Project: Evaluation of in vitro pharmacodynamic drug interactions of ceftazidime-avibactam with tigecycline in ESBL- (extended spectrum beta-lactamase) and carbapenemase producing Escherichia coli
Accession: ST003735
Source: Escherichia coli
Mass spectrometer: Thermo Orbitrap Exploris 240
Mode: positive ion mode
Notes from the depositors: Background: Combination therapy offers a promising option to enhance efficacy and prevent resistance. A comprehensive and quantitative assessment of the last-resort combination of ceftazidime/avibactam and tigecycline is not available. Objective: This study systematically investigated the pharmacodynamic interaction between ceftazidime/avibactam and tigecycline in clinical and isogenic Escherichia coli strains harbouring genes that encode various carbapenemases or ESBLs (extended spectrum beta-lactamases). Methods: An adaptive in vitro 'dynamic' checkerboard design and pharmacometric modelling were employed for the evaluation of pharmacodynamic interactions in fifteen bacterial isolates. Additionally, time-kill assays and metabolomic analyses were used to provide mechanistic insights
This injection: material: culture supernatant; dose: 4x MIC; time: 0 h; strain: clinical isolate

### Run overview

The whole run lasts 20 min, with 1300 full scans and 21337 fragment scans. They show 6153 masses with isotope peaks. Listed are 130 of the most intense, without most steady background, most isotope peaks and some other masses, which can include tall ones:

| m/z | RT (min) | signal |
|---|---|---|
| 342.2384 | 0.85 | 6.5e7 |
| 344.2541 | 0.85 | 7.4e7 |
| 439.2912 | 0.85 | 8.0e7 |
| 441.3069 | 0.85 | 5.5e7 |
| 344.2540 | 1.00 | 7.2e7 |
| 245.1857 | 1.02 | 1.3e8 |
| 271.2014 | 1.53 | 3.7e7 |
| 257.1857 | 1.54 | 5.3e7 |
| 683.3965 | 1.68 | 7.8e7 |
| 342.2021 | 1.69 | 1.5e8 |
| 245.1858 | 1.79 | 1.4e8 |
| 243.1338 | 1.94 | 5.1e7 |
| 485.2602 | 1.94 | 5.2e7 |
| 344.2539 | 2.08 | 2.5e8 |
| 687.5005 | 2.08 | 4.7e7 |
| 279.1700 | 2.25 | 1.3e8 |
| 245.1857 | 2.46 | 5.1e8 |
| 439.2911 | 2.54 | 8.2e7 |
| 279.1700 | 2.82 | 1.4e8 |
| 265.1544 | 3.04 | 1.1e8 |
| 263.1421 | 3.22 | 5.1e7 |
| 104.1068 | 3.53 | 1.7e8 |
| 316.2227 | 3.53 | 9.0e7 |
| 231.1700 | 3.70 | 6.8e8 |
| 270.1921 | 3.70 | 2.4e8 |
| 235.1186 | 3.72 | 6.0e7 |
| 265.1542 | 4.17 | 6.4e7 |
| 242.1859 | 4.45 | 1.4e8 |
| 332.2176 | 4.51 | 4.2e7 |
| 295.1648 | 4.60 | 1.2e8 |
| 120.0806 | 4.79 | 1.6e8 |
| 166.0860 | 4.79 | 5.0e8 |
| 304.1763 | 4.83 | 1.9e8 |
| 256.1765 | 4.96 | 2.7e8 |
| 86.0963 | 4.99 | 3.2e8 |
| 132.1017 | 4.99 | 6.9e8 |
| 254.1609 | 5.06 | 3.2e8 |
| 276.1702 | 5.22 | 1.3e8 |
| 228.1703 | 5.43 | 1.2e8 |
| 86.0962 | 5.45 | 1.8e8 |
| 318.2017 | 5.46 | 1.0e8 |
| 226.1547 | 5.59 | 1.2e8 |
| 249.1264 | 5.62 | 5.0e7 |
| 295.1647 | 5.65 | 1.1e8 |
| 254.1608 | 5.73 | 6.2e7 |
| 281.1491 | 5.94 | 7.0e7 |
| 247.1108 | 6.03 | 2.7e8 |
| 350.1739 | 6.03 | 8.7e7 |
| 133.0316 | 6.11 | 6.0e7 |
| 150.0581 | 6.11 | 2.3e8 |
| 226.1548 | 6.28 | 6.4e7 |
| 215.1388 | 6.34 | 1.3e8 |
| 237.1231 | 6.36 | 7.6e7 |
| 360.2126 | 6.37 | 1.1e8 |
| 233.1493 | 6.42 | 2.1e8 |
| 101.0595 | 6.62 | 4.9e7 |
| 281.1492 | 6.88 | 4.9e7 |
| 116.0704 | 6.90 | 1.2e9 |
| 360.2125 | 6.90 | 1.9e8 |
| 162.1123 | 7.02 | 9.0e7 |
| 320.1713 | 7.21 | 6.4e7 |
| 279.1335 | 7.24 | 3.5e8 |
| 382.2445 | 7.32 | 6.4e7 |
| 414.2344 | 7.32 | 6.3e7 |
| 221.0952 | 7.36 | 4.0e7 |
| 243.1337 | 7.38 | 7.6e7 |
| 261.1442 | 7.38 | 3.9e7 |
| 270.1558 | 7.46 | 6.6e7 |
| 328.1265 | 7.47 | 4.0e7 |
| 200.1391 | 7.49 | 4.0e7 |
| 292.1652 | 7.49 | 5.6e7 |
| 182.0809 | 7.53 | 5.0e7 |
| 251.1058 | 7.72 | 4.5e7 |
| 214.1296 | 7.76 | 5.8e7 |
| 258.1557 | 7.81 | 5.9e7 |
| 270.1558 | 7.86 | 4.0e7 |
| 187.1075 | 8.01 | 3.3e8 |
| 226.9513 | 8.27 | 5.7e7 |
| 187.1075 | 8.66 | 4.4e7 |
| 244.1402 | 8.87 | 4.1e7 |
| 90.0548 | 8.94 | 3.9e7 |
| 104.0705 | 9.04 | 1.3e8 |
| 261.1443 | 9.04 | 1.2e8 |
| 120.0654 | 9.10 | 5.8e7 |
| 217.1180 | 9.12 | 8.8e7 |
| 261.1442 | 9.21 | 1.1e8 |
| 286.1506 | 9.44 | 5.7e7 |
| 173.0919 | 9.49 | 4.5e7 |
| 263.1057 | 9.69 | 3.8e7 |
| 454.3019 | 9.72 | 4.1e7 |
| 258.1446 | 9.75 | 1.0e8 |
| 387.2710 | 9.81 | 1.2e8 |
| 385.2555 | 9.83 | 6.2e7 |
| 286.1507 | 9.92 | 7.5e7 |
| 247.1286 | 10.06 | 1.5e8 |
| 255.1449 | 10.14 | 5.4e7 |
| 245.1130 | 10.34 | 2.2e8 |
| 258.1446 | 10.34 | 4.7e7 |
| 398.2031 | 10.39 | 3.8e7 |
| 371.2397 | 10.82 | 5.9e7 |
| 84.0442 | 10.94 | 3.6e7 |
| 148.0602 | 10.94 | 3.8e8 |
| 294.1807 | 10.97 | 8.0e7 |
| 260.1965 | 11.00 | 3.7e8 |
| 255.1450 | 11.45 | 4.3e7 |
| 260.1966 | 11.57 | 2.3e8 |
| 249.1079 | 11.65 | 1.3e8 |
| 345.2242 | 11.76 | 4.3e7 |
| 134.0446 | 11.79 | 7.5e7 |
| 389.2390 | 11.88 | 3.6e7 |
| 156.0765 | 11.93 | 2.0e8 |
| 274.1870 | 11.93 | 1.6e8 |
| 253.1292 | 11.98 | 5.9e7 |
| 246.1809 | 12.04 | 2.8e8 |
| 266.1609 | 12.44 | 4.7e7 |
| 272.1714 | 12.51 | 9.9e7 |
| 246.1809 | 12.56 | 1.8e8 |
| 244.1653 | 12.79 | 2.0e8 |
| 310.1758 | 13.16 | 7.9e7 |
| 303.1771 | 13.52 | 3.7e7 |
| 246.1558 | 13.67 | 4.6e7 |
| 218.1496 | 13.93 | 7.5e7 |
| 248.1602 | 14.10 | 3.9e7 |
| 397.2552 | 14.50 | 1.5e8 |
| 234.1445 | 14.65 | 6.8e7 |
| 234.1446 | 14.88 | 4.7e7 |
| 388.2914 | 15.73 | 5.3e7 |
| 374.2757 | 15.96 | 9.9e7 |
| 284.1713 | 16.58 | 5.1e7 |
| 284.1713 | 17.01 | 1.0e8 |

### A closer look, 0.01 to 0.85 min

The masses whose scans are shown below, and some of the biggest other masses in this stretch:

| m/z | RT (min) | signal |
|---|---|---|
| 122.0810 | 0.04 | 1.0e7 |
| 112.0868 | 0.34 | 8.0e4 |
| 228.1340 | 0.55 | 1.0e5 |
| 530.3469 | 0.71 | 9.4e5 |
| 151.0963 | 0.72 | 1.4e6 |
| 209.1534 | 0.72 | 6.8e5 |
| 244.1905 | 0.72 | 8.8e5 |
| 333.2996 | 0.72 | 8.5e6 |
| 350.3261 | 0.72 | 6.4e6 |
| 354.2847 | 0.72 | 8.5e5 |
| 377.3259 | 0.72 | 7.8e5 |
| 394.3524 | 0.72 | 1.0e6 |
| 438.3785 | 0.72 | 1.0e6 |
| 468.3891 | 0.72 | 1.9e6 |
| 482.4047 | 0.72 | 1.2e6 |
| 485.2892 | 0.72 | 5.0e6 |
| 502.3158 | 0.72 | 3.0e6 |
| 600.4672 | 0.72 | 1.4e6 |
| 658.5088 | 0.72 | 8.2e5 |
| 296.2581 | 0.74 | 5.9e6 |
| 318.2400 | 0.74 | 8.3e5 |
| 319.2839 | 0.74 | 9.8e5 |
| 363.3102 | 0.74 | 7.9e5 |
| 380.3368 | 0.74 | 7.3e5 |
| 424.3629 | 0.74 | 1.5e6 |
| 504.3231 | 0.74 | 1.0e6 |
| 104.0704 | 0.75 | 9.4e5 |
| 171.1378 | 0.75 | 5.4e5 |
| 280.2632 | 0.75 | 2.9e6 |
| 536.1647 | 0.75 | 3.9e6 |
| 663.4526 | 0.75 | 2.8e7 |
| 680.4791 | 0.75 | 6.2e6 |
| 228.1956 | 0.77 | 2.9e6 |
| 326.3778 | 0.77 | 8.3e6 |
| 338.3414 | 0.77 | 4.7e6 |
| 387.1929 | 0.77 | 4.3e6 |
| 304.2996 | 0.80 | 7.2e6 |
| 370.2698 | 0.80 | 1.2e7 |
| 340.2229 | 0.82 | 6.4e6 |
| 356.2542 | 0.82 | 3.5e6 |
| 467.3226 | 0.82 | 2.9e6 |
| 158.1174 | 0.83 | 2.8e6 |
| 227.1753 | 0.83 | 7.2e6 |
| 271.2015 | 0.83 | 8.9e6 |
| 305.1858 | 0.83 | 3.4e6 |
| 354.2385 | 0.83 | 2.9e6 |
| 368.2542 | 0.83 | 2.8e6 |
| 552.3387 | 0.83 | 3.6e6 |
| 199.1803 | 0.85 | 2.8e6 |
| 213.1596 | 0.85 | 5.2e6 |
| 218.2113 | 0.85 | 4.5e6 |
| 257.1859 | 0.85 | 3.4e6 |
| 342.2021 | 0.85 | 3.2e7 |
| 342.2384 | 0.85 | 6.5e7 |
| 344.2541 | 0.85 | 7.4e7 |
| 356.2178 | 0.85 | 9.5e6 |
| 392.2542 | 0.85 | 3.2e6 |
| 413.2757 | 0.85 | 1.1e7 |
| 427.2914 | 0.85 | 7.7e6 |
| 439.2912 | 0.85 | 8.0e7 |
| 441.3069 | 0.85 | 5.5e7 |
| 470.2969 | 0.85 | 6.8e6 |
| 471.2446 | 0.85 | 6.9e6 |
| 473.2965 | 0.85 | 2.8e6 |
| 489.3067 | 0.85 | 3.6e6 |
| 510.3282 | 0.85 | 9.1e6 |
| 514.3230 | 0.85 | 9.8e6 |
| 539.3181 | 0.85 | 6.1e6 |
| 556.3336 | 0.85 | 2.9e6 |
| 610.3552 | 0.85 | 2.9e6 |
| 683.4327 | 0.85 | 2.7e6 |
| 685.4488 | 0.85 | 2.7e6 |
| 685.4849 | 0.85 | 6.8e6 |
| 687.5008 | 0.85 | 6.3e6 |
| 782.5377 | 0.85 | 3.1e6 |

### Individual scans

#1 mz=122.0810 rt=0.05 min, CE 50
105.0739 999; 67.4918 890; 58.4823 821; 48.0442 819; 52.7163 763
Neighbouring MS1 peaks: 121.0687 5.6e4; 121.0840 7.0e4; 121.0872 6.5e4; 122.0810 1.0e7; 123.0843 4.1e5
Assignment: The ion is C4H12NO3+. A better scan would help confirm this. Some main peaks are unassigned, so the spectrum may be mixed.

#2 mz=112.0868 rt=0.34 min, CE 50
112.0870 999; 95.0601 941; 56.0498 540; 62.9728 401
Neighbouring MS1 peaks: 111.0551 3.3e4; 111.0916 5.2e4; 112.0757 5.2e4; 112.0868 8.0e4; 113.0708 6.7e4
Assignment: Ion C5H10N3+, likely [M+H]+ of C5H9N3; structure open.
Peak assignments: 56.0498 C3H6N+ loss of C2H4N2 | 95.0601 C5H7N2+ loss of NH3 | 112.0870 precursor
Structure candidates for C5H9N3 [M+H]+, most likely first: Betazole, NCCc1ccn[nH]1: 0.14 | none of these: 0.86

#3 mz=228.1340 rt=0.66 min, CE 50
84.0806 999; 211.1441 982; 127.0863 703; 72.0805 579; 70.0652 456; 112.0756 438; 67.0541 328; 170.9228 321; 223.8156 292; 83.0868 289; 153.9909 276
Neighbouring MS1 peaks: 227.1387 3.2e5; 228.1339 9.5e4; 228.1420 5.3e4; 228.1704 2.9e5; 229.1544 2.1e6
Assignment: The ion is C10H18N3O3+. Another ion of the same compound would help confirm this.
Peak assignments: 67.0541 C5H7+ loss of C5H11N3O3 | 70.0652 C4H8N+ loss of C6H10N2O3 | 72.0805 C4H10N+ loss of C6H8N2O3 | 84.0806 C5H10N+ loss of C5H8N2O3 | 112.0756 C6H10NO+ loss of C4H8N2O2 | 127.0863 C6H11N2O+ loss of C4H7NO2

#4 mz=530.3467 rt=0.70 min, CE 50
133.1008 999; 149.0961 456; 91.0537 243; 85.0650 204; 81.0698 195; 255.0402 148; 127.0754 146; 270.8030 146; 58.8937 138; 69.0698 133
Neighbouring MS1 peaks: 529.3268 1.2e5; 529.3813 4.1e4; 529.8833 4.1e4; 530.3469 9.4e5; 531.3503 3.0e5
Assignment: Best ion formula, uncertain: C31H48NO6+.
Peak assignments: 69.0698 C5H9+ | 81.0698 C6H9+ | 85.0650 C5H9O+ | 91.0537 C7H7+ | 127.0754 C7H11O2+ | 133.1008 C10H13+ | 149.0961 C10H13O+

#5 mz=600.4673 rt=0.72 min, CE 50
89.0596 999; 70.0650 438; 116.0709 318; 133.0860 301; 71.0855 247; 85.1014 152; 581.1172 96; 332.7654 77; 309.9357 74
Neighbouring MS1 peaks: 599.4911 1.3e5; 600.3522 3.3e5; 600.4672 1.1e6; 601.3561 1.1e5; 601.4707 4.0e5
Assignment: The ion is C30H66NO10+. Class: Organooxygen compounds.
Peak assignments: 71.0855 C5H11+ | 85.1014 C6H13+ | 89.0596 C4H9O2+ | 133.0860 C6H13O3+

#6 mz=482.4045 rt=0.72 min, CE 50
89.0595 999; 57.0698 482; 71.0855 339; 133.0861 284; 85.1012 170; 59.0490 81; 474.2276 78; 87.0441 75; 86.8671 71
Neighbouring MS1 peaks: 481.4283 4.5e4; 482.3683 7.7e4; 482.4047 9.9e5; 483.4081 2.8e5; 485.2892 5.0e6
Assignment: Ion C25H56NO7+, likely [M+NH4]+ of C25H52O7; structure open. Class: Organooxygen compounds.
Peak assignments: 57.0698 C4H9+ | 59.0490 C3H7O+ | 71.0855 C5H11+ | 85.1012 C6H13+ | 87.0441 C4H7O2+

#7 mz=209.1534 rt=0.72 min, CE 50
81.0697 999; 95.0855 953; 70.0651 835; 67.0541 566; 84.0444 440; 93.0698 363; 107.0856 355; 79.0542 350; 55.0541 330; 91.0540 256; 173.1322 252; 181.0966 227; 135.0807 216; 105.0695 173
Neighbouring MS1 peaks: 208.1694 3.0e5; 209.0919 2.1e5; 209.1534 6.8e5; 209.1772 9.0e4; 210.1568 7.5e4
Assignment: Neutral losses: 2 H2O to 173.1322. Low-mass fragments fit 135.0807 C9H11O+, 107.0856 C8H11+, 105.0695 C8H9+, 95.0855 C7H11+, 93.0698 C7H9+, 91.0540 C7H7+, 81.0697 C6H9+, 79.0542 C6H7+, 67.0541 C5H7+, 55.0541 C4H7+. Possible markers: 91.0540 (benzyl or tropylium). Formula: undetermined. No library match.

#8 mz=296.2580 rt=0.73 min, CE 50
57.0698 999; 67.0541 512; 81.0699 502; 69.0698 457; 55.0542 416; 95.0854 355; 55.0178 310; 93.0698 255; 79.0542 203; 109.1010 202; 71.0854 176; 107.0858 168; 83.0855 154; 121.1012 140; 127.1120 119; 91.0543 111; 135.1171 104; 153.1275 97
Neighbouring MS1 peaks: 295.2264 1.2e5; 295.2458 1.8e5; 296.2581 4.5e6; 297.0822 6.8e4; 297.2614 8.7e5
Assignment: The ion is C18H34NO2+.
Peak assignments: 55.0178 C3H3O+ | 55.0542 C4H7+ | 57.0698 C4H9+ | 67.0541 C5H7+ | 69.0698 C5H9+ | 71.0854 C5H11+ | 79.0542 C6H7+ | 81.0699 C6H9+ | 83.0855 C6H11+ | 91.0543 C7H7+ | 93.0698 C7H9+ | 95.0854 C7H11+ | 107.0858 C8H11+ loss of C10H23NO2 | 109.1010 C8H13+ loss of C10H21NO2 | 121.1012 C9H13+ loss of C9H21NO2 | 127.1120 C8H15O+ loss of C10H19NO | 135.1171 C10H15+ loss of C8H19NO2 | 153.1275 C10H17O+ loss of C8H17NO

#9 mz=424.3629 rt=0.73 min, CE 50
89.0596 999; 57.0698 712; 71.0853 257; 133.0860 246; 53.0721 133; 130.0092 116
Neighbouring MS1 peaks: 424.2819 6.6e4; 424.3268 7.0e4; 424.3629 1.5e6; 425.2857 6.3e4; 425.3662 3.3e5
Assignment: Tentatively Laureth-5, CCCCCCCCCCCCOCCOCCOCCOCCOCCO or a related isomer (C22H46O6, [M+NH4]+). Class: Organooxygen compounds.
Peak assignments: 57.0698 C4H9+ | 71.0853 C5H11+

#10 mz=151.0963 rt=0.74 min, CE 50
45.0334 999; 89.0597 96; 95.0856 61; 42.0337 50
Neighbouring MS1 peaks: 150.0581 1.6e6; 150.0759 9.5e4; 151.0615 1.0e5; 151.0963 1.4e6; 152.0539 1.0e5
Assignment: [M+H]+ of C6H14O4; best candidate, uncertain: Triethylene glycol, OCCOCCOCCO.
Peak assignments: 45.0334 C2H5O+ loss of C4H10O3 | 89.0597 C4H9O2+ loss of C2H6O2
Structure candidates for C6H14O4 [M+H]+, most likely first: Triethylene glycol, OCCOCCOCCO: 0.58 | 1-[1-(1-hydroxyethoxy)ethoxy]ethanol, CC(O)OC(C)OC(C)O: 0.06 | none of these: 0.36

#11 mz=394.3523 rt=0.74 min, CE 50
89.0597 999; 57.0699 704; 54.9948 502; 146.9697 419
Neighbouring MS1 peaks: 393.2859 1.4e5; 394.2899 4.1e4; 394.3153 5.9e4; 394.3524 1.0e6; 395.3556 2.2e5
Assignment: The ion is C21H48NO5+. Another ion of the same compound would help confirm this.
Peak assignments: 57.0699 C4H9+

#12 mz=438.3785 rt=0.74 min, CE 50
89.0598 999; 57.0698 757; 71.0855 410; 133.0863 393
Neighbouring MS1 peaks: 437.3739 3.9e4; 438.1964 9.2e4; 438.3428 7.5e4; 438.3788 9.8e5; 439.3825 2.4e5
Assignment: Ion C23H52NO6+, likely [M+NH4]+ of C23H48O6; structure open. Class: Organooxygen compounds.
Peak assignments: 57.0698 C4H9+ | 71.0855 C5H11+
Structure candidates for C23H48O6 [M+NH4]+, most likely first: 2-[2-[2-[2-(2-tridecoxyethoxy)ethoxy]ethoxy]ethoxy]ethanol, CCCCCCCCCCCCCOCCOCCOCCOCCOCCO: 0.28 | none of these: 0.72

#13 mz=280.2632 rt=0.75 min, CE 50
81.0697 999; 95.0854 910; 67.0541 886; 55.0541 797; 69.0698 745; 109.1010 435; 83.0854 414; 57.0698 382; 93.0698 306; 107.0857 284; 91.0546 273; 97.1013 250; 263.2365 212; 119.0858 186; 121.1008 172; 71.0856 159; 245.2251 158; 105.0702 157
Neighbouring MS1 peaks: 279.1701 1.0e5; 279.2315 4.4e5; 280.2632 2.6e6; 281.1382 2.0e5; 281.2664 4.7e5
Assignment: The ion is C18H34NO+.
Peak assignments: 55.0541 C4H7+ | 57.0698 C4H9+ | 67.0541 C5H7+ | 69.0698 C5H9+ | 71.0856 C5H11+ | 81.0697 C6H9+ loss of C12H25NO | 83.0854 C6H11+ loss of C12H23NO | 91.0546 C7H7+ | 93.0698 C7H9+ loss of C11H25NO | 95.0854 C7H11+ loss of C11H23NO | 97.1013 C7H13+ loss of C11H21NO | 105.0702 C8H9+ | 107.0857 C8H11+ loss of C10H23NO | 109.1010 C8H13+ loss of C10H21NO | 119.0858 C9H11+ | 121.1008 C9H13+ loss of C9H21NO | 263.2365 C18H31O+ loss of NH3

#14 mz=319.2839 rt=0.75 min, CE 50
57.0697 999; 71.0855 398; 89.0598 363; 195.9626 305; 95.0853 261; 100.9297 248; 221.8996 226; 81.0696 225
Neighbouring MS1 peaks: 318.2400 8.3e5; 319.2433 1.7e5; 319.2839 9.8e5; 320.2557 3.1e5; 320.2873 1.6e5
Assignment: Ion C18H39O4+, likely [M+H]+ of C18H38O4; structure open.
Peak assignments: 57.0697 C4H9+ | 71.0855 C5H11+ | 81.0696 C6H9+ | 95.0853 C7H11+
Structure candidates for C18H38O4 [M+H]+, most likely first: Triethylene Glycol Monododecyl Ether, CCCCCCCCCCCCOCCOCCOCCO: 0.20 | none of these: 0.80

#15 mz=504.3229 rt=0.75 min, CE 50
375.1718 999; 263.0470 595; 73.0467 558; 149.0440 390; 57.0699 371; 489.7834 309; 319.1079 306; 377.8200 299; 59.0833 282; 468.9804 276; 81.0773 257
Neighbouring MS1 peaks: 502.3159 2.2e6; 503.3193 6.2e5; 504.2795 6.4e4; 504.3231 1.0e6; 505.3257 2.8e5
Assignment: Best ion formula, uncertain: C29H44NO6+. The selected precursor is its M+2 isotope peak.

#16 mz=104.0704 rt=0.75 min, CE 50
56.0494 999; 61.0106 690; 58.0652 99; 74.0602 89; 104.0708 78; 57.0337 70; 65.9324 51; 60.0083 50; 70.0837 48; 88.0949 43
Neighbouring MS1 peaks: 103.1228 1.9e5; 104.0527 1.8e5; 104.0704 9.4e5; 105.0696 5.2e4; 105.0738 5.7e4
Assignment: Ion C4H10NO2+, likely [M+H]+ of C4H9NO2; structure open.
Peak assignments: 56.0494 C3H6N+ loss of CH4O2 | 57.0337 C3H5O+ loss of CH5NO | 58.0652 C3H8N+ loss of CH2O2 | 60.0083 CH2NO2+ loss of C3H8 | 74.0602 C3H8NO+ loss of CH2O | 104.0708 precursor
Structure candidates for C4H9NO2 [M+H]+, most likely first: (3-aminooxetan-3-yl)methanol, NC1(CO)COC1: 0.11 | none of these: 0.89

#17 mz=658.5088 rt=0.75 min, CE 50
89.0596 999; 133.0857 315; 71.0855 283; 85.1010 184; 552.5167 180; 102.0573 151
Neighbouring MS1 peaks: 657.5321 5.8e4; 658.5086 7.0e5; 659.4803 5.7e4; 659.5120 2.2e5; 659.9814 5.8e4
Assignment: Tentatively C13-Alcohol-10-ethoxylate, CCCCCCCCCCCCCOCCOCCOCCOCCOCCOCCOCCOCCOCCOCCO or a related isomer (C33H68O11, [M+NH4]+). Class: Organooxygen compounds.
Peak assignments: 71.0855 C5H11+ | 85.1010 C6H13+ | 89.0596 C4H9O2+ | 133.0857 C6H13O3+

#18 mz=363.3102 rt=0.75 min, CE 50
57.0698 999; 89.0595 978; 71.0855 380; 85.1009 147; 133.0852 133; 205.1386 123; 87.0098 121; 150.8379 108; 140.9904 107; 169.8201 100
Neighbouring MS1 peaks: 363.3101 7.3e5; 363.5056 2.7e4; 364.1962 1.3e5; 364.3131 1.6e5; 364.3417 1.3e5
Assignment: Likely 3,6,9,12-Tetraoxatetracosan-1-ol, CCCCCCCCCCCCOCCOCCOCCOCCO or a close isomer (C20H42O5, [M+H]+).
Peak assignments: 57.0698 C4H9+ | 71.0855 C5H11+ | 85.1009 C6H13+

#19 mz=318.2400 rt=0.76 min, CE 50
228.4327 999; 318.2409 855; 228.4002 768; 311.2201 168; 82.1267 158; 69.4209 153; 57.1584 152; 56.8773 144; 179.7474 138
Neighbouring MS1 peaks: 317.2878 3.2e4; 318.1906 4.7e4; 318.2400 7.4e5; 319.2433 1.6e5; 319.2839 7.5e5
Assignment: The ion is C18H33NNaO2+. Another ion of the same compound would help confirm this. Some main peaks are unassigned, so the spectrum may be mixed.

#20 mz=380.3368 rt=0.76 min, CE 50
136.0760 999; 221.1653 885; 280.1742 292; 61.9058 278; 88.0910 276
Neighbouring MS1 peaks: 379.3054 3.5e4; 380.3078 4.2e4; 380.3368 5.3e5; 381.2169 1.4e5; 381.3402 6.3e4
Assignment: Best ion formula, uncertain: C20H46NO5+. A better scan would help confirm this. Some main peaks are unassigned, so the spectrum may be mixed.

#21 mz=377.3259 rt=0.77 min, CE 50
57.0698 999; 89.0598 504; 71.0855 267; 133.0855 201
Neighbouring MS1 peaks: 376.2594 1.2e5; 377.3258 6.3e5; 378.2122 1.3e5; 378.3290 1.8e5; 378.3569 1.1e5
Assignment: Ion C21H45O5+, likely [M+H]+ of C21H44O5; structure open. Class: Organooxygen compounds.
Peak assignments: 57.0698 C4H9+ | 71.0855 C5H11+
Structure candidates for C21H44O5 [M+H]+, most likely first: 2-[2-[2-(2-tridecoxyethoxy)ethoxy]ethoxy]ethanol, CCCCCCCCCCCCCOCCOCCOCCOCCO: 0.49 | none of these: 0.51

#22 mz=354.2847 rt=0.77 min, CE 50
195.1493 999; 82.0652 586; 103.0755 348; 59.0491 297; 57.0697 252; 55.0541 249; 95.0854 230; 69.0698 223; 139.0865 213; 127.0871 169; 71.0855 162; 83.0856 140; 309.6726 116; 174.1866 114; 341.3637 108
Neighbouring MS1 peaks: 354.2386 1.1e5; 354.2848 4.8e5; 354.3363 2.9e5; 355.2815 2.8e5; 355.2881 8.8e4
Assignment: Best ion formula, uncertain: C17H40NO6+. This spectrum alone may not be enough to confirm it.
Peak assignments: 55.0541 C4H7+ | 57.0697 C4H9+ | 59.0491 C3H7O+ | 69.0698 C5H9+ | 71.0855 C5H11+ | 83.0856 C6H11+ | 95.0854 C7H11+ | 103.0755 C5H11O2+

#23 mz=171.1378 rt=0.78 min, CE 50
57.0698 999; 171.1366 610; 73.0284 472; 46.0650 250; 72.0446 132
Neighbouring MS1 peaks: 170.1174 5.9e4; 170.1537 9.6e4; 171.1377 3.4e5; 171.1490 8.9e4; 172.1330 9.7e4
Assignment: The ion is C10H19O2+.
Peak assignments: 57.0698 C4H9+ loss of C6H10O2 | 73.0284 C3H5O2+ loss of C7H14 | 171.1366 precursor
Structure candidates for C10H18O2 [M+H]+, most likely first: heptyl prop-2-enoate, C=CC(=O)OCCCCCCC: 0.16 | none of these: 0.84

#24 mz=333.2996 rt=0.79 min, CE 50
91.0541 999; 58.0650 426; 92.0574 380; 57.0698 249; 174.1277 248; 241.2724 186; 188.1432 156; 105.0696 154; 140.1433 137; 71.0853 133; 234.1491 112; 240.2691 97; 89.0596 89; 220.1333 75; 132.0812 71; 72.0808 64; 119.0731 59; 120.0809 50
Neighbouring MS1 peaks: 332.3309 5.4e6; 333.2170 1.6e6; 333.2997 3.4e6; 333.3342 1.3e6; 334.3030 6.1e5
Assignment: Ion C19H41O4+, likely [M+H]+ of C19H40O4; structure open.

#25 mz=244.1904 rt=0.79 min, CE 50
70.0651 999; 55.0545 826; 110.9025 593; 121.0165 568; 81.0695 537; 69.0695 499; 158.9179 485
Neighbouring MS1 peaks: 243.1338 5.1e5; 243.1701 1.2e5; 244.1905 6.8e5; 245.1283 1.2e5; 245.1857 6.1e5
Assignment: Best ion formula, uncertain: C13H26NO3+.
Peak assignments: 55.0545 C4H7+ loss of C9H19NO3 | 69.0695 C5H9+ loss of C8H17NO3 | 70.0651 C4H8N+ loss of C9H18O3 | 81.0695 C6H9+ loss of C7H17NO3

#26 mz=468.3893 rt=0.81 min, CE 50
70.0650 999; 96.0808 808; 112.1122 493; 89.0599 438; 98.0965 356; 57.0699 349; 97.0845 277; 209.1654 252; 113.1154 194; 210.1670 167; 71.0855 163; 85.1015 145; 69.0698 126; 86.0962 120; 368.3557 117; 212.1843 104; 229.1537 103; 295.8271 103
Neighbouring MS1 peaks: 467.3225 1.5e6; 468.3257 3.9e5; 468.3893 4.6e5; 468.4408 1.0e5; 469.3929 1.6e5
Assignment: The ion is C24H54NO7+. Class: Organooxygen compounds. A better scan would help confirm this. The spectrum may be mixed.
Peak assignments: 57.0699 C4H9+ | 69.0698 C5H9+ | 71.0855 C5H11+ | 85.1015 C6H13+

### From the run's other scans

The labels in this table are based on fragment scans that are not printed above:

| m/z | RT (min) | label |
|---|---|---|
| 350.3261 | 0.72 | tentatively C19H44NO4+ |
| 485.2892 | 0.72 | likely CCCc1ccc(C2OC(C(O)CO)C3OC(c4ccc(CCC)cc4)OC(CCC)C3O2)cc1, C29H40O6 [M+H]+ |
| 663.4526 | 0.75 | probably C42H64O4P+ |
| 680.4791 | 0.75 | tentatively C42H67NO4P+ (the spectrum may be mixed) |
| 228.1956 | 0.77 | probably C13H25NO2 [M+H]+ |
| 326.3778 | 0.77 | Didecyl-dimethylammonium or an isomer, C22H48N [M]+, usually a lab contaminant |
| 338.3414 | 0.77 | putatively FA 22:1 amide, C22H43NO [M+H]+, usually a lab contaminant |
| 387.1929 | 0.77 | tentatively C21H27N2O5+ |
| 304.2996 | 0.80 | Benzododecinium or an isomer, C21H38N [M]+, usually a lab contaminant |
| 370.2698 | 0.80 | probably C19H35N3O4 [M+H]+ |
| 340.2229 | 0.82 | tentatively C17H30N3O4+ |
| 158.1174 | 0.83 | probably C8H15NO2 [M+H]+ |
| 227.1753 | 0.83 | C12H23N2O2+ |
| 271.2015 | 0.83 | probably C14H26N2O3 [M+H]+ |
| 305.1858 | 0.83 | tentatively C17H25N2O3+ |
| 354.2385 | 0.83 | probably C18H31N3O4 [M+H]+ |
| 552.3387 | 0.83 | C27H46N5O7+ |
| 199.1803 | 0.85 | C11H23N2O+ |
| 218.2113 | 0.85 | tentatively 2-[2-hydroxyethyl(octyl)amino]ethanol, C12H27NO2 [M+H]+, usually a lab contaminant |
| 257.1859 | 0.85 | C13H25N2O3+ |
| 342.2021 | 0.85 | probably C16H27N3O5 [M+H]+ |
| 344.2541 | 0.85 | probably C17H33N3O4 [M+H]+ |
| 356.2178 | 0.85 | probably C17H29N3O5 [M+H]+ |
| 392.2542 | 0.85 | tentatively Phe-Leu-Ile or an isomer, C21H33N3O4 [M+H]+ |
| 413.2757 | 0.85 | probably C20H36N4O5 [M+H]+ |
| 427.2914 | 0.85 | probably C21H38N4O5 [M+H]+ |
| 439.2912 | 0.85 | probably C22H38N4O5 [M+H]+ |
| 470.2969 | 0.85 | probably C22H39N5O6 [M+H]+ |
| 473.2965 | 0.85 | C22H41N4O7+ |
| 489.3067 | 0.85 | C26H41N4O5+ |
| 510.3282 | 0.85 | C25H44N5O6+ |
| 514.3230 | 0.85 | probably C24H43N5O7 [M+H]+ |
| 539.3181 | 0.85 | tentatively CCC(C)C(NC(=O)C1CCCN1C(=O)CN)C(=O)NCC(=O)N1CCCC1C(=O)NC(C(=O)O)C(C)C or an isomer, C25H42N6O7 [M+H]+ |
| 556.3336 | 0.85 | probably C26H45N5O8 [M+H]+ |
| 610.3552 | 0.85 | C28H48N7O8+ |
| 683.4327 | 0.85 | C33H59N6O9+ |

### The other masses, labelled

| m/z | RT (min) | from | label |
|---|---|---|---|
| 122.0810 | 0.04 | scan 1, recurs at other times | probably C4H12NO3+ (the spectrum may be mixed) (perhaps background, or a peak's tail) |
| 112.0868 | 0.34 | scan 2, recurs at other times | probably C5H9N3 [M+H]+ (perhaps background, or a peak's tail) |
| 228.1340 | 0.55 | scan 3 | probably C10H18N3O3+ |
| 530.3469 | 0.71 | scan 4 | tentatively C31H48NO6+ |
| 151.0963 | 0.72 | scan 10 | tentatively Triethylene glycol, C6H14O4 [M+H]+, usually a lab contaminant |
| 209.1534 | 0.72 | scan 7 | unknown |
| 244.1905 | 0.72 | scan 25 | tentatively C13H26NO3+ |
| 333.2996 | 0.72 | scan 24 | probably C19H40O4 [M+H]+ |
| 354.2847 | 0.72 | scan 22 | tentatively C17H40NO6+ |
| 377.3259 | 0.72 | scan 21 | probably C21H44O5 [M+H]+ |
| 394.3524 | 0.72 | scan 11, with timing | probably [M+NH4]+ of the molecule that gives 377.3259 (C21H44O5) |
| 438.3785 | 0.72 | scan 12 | probably C23H48O6 [M+NH4]+ |
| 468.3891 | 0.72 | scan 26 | probably C24H54NO7+ (the spectrum may be mixed), in a PEG-type series, so probably a contaminant |
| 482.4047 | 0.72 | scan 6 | probably C25H52O7 [M+NH4]+ |
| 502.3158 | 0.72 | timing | probably [M+NH4]+ of the molecule that gives 485.2892 (C29H40O6) |
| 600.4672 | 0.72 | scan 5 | C30H66NO10+, in a PEG-type series, so probably a contaminant |
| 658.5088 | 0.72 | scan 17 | tentatively C13-Alcohol-10-ethoxylate or an isomer, C33H68O11 [M+NH4]+, usually a lab contaminant |
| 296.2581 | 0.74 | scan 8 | C18H34NO2+ |
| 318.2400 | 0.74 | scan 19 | probably C18H33NNaO2+ (the spectrum may be mixed) |
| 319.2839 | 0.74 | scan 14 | probably C18H38O4 [M+H]+ |
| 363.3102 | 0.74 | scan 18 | likely 3,6,9,12-Tetraoxatetracosan-1-ol or an isomer, C20H42O5 [M+H]+, usually a lab contaminant |
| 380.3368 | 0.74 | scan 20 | tentatively C20H46NO5+ (the spectrum may be mixed) |
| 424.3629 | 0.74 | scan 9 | tentatively Laureth-5 or an isomer, C22H46O6 [M+NH4]+, usually a lab contaminant |
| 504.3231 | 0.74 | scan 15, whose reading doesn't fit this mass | unknown |
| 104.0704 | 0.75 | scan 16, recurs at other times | probably C4H9NO2 [M+H]+ (perhaps background, or a peak's tail) |
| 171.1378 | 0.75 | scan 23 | C10H19O2+ |
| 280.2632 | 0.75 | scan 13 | C18H34NO+ |
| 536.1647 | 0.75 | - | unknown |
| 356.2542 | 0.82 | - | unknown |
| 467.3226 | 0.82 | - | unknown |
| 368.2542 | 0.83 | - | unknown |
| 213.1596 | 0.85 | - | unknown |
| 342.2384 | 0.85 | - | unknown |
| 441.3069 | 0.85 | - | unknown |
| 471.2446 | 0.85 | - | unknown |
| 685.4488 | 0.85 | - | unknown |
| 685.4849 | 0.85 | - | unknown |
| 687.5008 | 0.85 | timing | probably [2M+H]+ of the molecule that gives 344.2541 (C17H33N3O4) |
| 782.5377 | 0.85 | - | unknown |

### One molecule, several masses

- At 0.72 min, 2 masses probably come from one molecule, likely CCCc1ccc(C2OC(C(O)CO)C3OC(c4ccc(CCC)cc4)OC(CCC)C3O2)cc1 (C29H40O6): 485.2892 [M+H]+ and 502.3158 [M+NH4]+.
- At 0.72 min, 2 masses probably come from one molecule, C21H44O5: 377.3259 [M+H]+ and 394.3524 [M+NH4]+.
- At 0.85 min, 2 masses probably come from one molecule, C17H33N3O4: 344.2541 [M+H]+ and 687.5008 [2M+H]+.